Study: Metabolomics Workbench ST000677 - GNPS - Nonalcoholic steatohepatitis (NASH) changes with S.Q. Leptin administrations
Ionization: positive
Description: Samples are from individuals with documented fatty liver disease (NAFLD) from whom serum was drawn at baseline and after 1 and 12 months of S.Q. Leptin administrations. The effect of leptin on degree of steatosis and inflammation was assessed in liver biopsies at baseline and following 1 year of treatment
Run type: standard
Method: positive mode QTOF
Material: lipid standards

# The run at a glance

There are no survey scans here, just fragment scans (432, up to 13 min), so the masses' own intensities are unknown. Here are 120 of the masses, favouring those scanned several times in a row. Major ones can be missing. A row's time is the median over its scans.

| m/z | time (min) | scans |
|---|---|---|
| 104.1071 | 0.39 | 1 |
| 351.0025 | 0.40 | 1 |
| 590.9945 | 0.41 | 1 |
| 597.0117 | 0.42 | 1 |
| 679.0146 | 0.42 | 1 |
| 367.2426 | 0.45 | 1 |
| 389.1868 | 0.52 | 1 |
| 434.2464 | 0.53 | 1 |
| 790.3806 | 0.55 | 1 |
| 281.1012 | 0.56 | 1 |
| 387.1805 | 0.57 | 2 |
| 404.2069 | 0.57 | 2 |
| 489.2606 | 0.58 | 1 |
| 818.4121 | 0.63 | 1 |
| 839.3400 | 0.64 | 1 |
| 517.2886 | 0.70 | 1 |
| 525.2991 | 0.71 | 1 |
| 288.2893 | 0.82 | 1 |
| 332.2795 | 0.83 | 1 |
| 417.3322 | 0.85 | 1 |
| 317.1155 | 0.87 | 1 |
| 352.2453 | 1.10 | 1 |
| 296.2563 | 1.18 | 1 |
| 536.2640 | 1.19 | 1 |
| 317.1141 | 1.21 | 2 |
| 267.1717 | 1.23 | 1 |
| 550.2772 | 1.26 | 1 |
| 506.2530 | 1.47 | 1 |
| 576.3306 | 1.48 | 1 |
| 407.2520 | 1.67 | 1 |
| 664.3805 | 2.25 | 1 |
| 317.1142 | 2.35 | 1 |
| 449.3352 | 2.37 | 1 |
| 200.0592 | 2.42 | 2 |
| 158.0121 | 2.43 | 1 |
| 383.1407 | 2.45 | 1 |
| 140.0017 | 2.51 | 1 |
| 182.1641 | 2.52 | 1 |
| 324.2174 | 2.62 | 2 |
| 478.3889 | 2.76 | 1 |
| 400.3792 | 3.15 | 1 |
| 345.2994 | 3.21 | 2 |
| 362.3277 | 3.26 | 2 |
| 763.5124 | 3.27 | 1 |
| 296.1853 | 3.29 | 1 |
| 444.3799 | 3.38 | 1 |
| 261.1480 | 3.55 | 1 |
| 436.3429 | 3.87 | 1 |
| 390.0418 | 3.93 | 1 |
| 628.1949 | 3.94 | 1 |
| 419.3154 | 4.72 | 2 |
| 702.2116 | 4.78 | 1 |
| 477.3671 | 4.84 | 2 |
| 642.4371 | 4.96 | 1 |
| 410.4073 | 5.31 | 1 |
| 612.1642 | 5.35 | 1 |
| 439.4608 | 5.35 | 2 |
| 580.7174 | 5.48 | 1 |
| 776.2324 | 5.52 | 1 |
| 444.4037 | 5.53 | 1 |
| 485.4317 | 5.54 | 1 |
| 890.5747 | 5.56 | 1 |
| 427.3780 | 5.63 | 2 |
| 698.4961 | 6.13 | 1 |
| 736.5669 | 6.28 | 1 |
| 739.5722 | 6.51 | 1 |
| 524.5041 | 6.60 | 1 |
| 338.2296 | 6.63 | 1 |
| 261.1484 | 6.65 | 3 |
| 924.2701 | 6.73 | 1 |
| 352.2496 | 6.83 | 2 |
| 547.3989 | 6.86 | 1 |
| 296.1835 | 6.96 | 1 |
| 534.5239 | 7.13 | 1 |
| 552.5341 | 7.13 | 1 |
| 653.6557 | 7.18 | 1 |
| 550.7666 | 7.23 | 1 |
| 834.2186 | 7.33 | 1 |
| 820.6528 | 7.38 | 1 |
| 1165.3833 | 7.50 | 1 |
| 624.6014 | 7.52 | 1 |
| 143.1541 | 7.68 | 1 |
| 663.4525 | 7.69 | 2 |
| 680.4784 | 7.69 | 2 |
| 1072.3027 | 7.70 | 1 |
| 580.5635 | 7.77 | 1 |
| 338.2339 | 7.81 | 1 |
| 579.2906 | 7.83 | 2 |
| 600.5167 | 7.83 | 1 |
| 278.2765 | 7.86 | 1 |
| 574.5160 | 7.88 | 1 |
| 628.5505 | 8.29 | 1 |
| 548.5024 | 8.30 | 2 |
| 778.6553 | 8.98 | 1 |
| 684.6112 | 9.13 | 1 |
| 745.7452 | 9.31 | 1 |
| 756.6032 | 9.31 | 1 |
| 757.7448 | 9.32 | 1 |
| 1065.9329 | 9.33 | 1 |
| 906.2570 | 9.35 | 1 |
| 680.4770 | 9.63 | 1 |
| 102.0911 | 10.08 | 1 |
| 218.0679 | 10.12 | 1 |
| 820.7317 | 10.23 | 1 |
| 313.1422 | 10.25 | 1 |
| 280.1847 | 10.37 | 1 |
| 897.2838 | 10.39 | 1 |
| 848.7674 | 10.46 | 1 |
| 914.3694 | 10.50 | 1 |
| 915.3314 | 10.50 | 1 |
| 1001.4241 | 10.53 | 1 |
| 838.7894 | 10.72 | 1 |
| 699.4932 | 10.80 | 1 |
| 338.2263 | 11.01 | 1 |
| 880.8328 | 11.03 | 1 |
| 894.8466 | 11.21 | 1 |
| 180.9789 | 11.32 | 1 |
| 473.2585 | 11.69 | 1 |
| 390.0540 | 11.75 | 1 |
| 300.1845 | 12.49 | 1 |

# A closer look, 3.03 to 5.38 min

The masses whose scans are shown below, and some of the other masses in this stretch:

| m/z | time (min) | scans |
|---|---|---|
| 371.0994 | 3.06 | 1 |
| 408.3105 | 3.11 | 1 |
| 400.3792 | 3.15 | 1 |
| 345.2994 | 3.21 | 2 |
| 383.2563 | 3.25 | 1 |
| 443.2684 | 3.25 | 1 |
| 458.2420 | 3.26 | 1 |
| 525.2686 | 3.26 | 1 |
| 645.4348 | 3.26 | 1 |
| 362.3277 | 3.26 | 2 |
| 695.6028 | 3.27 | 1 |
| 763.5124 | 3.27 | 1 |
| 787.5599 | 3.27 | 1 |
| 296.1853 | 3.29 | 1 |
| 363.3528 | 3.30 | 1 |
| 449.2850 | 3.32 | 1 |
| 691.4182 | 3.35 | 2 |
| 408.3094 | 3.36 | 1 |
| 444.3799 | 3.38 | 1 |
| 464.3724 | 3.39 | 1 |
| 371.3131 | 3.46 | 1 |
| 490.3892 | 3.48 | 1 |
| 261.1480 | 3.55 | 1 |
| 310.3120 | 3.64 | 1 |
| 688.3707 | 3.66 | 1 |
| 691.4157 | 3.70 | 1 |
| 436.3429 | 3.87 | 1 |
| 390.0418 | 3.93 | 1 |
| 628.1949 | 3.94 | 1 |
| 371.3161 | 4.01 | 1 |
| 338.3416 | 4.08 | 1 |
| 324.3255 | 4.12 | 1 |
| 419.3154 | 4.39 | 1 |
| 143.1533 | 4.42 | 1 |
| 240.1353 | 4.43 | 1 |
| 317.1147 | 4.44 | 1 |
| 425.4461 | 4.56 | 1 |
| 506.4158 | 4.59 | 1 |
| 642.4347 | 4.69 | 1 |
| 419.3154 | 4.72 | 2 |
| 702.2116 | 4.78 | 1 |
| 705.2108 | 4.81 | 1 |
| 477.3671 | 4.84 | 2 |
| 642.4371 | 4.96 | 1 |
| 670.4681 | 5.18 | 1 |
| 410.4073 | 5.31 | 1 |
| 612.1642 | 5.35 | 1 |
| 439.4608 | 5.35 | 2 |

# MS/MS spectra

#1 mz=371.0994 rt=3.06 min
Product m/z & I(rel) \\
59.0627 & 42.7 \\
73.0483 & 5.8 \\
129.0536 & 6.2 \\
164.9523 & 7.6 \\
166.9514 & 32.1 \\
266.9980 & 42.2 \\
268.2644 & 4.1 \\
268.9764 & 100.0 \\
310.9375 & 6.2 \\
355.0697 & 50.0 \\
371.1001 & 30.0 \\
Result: Likely siloxane background ion.

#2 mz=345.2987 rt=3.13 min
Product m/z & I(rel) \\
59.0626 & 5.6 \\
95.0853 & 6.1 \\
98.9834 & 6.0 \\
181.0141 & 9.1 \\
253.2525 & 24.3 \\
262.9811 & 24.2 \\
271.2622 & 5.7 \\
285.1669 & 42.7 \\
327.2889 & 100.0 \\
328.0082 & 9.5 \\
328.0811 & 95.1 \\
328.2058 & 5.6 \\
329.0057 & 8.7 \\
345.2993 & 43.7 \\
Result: The ion is C20H41O4+. A better scan would help confirm this.

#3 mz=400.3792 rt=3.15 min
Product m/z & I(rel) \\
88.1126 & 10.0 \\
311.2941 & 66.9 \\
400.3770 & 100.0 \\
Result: Tentative composition C24H50NO3+.
Assigned peaks: 88.1126 C5H14N+ | 311.2941 C20H39O2+ (loss of C4H11NO) | 400.3770 C24H50NO3+ precursor
Possible structures for C24H50NO3 [M]+ (probability): 2-hydroxyethyl-dimethyl-(2-octadecanoyloxyethyl)azanium, CCCCCCCCCCCCCCCCCC(=O)OCC[N+](C)(C)CCO 0.14 | something else 0.86

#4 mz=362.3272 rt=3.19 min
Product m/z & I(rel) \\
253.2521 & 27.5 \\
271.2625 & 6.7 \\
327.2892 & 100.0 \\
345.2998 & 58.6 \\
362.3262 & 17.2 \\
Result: Probably MG 17:0, C20H40O4, as [M+NH4]+.
Assigned peaks: 253.2521 C17H33O+ | 271.2625 C17H35O2+ (loss of C3H9NO2) | 327.2892 C20H39O3+ (loss of H2O + NH3) | 345.2998 C20H41O4+ (loss of NH3) | 362.3262 C20H44NO4+ precursor

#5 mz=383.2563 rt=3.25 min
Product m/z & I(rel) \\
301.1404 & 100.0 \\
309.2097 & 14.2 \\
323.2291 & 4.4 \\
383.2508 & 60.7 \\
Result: Comes out with scan 4, and the two masses fit one molecule, C20H40O4, as [M+NH4]+ there and [M+K]+ here. So this ion is probably C20H40KO4+.

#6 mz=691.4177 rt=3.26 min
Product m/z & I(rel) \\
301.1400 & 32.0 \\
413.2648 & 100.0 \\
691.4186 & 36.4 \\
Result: Tentative composition C40H60NaO8+. A better scan would help confirm this.

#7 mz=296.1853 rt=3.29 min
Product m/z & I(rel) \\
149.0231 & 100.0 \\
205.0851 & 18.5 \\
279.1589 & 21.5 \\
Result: [M+NH4]+ of C16H22O4; probably Dibutyl phthalate, CCCCOC(=O)c1ccccc1C(=O)OCCCC or a near isomer. Likely class: Benzene and substituted derivatives.
Assigned peaks: 149.0231 C8H5O3+ | 279.1589 C16H23O4+ (loss of NH3)
Possible structures for C16H22O4 [M+NH4]+ (probability): Dibutyl phthalate, CCCCOC(=O)c1ccccc1C(=O)OCCCC 0.45 | Diisobutyl phthalate, CC(C)COC(=O)c1ccccc1C(=O)OCC(C)C 0.03 | something else 0.52

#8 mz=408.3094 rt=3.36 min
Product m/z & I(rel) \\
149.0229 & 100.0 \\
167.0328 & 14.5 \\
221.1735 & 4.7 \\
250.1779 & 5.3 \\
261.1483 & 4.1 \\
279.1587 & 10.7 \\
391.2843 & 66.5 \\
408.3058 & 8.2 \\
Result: Ion C24H42NO4+, likely [M+NH4]+ of C24H38O4; structure open. Likely class: Benzene and substituted derivatives.
Assigned peaks: 149.0229 C8H5O3+ | 167.0328 C8H7O4+ | 221.1735 C11H25O4+ | 250.1779 C15H24NO2+ | 279.1587 C16H23O4+ | 391.2843 C24H39O4+ (loss of NH3) | 408.3058 C24H42NO4+ precursor

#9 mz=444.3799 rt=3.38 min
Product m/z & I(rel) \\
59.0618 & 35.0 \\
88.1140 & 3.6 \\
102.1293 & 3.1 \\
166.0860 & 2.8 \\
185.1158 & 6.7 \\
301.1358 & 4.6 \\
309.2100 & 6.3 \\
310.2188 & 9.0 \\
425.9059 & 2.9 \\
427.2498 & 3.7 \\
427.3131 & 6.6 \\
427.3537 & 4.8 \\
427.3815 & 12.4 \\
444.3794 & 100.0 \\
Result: Mass differences fit NH3 to 427.3537. By mass alone: 59.0618 C2H7N2+.

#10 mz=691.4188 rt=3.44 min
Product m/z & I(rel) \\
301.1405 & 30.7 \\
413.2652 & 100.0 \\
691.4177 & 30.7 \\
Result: The ion is C40H60NaO8+. A better scan would help confirm this.

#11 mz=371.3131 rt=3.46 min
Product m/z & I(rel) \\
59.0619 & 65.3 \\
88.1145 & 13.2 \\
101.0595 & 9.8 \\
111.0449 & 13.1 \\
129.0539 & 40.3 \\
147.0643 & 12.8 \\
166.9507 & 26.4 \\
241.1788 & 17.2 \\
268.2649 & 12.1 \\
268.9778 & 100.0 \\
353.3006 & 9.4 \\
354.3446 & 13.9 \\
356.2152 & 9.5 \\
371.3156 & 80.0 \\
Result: Tentative composition C22H43O4+. A better scan would help confirm this.

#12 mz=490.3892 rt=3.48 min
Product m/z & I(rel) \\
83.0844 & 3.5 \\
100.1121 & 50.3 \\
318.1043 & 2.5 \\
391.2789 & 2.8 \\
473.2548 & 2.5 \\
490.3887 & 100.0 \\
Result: Ion C30H52NO4+, likely [M+H]+ of C30H51NO4; structure open.
Assigned peaks: 83.0844 C6H11+ | 100.1121 C6H14N+ | 391.2789 C24H39O4+ (loss of C6H13N) | 490.3887 C30H52NO4+ precursor

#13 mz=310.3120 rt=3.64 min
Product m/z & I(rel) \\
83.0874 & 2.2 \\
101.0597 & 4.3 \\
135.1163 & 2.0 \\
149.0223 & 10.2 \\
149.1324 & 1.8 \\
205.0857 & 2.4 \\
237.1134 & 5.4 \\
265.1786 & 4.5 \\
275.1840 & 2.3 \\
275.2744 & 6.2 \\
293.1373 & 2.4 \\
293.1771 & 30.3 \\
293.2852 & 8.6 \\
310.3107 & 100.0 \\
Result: Tentative composition C20H40NO+. A better scan would help confirm this.

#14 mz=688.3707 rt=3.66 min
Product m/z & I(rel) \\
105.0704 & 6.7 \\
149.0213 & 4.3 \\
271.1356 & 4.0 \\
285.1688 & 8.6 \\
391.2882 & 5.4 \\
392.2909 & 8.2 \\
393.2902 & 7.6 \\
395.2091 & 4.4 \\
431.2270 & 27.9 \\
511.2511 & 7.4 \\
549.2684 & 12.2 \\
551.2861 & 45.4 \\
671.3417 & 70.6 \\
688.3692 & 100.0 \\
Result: Candidate ion formulas, none certain: C43H50N3O5+, score 0.13. Mass differences fit NH3 to 671.3417.

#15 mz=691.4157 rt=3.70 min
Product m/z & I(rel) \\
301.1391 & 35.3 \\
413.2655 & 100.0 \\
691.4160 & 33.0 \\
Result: Tentative composition C40H60NaO8+.

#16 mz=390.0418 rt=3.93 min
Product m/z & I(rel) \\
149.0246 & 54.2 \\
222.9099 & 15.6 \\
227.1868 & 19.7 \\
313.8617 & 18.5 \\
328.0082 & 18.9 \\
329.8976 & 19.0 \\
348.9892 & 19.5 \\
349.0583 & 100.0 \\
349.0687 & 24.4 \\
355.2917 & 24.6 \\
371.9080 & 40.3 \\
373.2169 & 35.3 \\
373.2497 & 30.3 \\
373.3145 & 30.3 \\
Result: Not annotated.

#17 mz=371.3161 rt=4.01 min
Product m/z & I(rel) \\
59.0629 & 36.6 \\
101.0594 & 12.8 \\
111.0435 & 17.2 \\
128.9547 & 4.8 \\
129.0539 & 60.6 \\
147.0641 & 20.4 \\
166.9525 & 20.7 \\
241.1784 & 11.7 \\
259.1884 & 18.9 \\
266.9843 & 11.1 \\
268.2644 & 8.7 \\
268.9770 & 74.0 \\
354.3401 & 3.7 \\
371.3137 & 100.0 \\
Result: Ion C22H43O4+, likely [M+H]+ of C22H42O4; structure open.

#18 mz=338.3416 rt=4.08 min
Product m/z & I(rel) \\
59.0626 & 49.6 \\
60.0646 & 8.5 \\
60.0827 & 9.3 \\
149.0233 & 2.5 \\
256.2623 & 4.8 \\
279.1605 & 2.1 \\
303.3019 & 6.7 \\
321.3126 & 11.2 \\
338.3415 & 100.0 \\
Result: The ion is C22H44NO+.

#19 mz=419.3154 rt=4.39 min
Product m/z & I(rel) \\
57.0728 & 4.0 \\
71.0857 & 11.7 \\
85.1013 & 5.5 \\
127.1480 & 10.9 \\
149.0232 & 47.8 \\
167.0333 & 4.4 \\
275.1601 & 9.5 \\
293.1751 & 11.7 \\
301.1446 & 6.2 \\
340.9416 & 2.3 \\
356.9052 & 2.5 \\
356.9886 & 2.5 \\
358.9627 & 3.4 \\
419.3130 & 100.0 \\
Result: [M+H]+ of C26H42O4; probably Diisononyl phthalate, CC(C)CCCCCCOC(=O)c1ccccc1C(=O)OCCCCCCC(C)C or a near isomer. Likely class: Benzene and substituted derivatives.
Assigned peaks: 71.0857 C5H11+ | 85.1013 C6H13+ | 127.1480 C9H19+ | 149.0232 C8H5O3+ | 167.0333 C8H7O4+ | 275.1601 C17H23O3+ | 293.1751 C17H25O4+ | 419.3130 C26H43O4+ precursor

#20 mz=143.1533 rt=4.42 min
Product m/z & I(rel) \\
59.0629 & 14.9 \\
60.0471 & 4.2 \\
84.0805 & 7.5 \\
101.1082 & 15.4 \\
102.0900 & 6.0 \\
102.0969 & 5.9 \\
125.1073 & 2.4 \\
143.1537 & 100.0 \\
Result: Ion C8H19N2+, likely [M+H]+ of C8H18N2; structure open.

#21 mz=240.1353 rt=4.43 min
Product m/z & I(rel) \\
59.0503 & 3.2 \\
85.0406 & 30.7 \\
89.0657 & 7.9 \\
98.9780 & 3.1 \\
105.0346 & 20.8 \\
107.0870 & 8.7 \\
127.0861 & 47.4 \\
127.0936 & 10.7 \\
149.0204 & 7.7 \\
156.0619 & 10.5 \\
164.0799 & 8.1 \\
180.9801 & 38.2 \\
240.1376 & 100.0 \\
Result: By mass alone: 107.0870 C8H11+, 85.0406 C3H5N2O+, 59.0503 C3H7O+.

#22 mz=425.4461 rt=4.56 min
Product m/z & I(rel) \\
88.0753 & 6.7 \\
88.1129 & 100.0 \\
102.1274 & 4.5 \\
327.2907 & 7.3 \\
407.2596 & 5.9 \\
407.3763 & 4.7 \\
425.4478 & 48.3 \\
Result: Candidate ion formulas, none certain: C27H57N2O+, score 0.11. By mass alone: 88.1129 C5H14N+, 88.0753 C4H10NO+.

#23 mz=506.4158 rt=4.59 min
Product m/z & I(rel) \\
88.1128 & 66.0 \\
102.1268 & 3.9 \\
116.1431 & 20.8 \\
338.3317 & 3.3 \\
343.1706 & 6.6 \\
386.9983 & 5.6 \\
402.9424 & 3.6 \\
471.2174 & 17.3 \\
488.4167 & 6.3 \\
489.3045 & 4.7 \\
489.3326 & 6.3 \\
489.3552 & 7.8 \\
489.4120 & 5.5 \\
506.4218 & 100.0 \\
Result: Candidate ion formulas, none certain: C31H56NO4+, score 0.10. By mass alone: 116.1431 C7H18N+, 102.1268 C6H16N+, 88.1128 C5H14N+.

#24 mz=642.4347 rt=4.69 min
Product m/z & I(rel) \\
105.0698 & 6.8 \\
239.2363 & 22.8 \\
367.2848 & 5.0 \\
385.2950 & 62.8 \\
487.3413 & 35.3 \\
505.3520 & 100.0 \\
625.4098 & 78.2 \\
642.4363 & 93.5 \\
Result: Candidate ion formulas, none certain: C38H60NO7+, score 0.47; C33H60N3O9+, score 0.22; C36H61NNaO7+, score 0.10. Mass differences fit NH3 to 625.4098.

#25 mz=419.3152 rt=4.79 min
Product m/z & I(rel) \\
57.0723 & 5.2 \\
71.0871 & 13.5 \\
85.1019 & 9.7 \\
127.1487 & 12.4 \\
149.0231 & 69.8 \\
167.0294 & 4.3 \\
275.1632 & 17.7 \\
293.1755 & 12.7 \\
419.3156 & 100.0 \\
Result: [M+H]+ of C26H42O4; probably Diisononyl phthalate, CC(C)CCCCCCOC(=O)c1ccccc1C(=O)OCCCCCCC(C)C or a near isomer. Likely class: Benzene and substituted derivatives.
Assigned peaks: 71.0871 C5H11+ | 85.1019 C6H13+ | 127.1487 C9H19+ | 149.0231 C8H5O3+ | 275.1632 C17H23O3+ | 293.1755 C17H25O4+ | 419.3156 C26H43O4+ precursor

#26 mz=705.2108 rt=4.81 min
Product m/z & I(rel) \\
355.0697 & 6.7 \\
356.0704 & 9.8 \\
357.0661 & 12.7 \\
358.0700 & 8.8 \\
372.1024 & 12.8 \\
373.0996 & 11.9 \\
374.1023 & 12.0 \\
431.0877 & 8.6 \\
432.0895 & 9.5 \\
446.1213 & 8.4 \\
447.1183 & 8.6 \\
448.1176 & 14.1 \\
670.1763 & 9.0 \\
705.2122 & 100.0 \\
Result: Mass differences fit H2O + NH3 to 670.1763.

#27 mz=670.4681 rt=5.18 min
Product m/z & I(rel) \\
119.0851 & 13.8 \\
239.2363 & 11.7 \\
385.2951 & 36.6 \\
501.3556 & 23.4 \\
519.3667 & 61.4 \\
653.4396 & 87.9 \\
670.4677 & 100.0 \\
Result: Tentative composition C40H64NO7+.
Assigned peaks: 119.0851 C9H11+ | 239.2363 C16H31O+ | 385.2951 C22H41O5+ | 501.3556 C31H49O5+ | 519.3667 C31H51O6+ | 653.4396 C40H61O7+ (loss of NH3) | 670.4677 C40H64NO7+ precursor

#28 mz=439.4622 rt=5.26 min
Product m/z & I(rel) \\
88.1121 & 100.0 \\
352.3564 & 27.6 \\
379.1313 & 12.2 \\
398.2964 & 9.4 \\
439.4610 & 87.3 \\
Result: The ion is C28H59N2O+. A better scan would help confirm this.
Assigned peaks: 88.1121 C5H14N+ | 352.3564 C23H46NO+ (loss of C5H13N) | 439.4610 C28H59N2O+ precursor

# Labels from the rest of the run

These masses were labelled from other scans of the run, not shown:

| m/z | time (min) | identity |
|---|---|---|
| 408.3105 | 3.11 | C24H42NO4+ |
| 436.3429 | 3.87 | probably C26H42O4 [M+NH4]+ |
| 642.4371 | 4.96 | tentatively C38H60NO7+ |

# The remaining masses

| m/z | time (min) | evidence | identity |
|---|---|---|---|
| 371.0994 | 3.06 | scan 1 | probably a siloxane background ion |
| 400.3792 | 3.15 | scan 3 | tentatively C24H50NO3+ |
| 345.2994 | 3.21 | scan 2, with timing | probably [M+H]+ of the molecule that gives 362.3277 (likely MG 17:0) |
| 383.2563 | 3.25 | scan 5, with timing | probably [M+K]+ of the molecule that gives 362.3277 (likely MG 17:0) |
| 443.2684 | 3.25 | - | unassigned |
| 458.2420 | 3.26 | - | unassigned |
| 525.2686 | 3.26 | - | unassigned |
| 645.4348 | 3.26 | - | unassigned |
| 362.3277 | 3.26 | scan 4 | likely MG 17:0, C20H40O4 [M+NH4]+ |
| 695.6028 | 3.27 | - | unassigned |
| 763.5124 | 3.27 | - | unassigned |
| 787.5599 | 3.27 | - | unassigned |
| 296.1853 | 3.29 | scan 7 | likely Dibutyl phthalate or an isomer, C16H22O4 [M+NH4]+, usually a lab contaminant |
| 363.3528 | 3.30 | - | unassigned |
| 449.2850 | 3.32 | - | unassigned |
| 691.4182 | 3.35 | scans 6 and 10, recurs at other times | tentatively C40H60NaO8+ (perhaps background, or a peak's tail) |
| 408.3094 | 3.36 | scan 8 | probably C24H38O4 [M+NH4]+ |
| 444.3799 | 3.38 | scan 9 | unassigned |
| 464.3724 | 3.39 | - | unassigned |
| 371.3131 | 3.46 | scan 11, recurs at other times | tentatively C22H43O4+ (perhaps background, or a peak's tail) |
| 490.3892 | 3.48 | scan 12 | probably C30H51NO4 [M+H]+ |
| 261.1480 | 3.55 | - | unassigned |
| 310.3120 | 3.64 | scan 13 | tentatively C20H40NO+ |
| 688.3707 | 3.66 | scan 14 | unassigned |
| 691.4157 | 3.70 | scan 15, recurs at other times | tentatively C40H60NaO8+ (perhaps background, or a peak's tail) |
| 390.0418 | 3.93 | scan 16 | unassigned |
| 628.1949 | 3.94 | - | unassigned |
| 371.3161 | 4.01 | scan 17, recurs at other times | probably C22H42O4 [M+H]+ (perhaps background, or a peak's tail) |
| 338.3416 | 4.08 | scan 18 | probably C22H44NO+ |
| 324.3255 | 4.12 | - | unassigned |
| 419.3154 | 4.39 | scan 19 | likely Diisononyl phthalate or an isomer, C26H42O4 [M+H]+, usually a lab contaminant |
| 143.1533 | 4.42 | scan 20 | probably C8H18N2 [M+H]+ |
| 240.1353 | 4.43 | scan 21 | unassigned |
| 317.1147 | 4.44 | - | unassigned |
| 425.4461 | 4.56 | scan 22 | unassigned |
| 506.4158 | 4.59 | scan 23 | unassigned |
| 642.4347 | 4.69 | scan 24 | unassigned |
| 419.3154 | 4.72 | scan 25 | likely Diisononyl phthalate or an isomer, C26H42O4 [M+H]+, usually a lab contaminant |
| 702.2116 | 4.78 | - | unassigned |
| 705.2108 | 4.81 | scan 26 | unassigned |
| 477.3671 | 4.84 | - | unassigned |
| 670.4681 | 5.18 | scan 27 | tentatively C40H64NO7+ |
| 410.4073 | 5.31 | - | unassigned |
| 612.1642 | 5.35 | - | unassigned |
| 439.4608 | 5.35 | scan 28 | probably C28H59N2O+ |

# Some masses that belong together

- At 3.26 min, 3 masses probably come from one molecule, likely MG 17:0 (C20H40O4): 362.3277 [M+NH4]+, 345.2994 [M+H]+ and 383.2563 [M+K]+.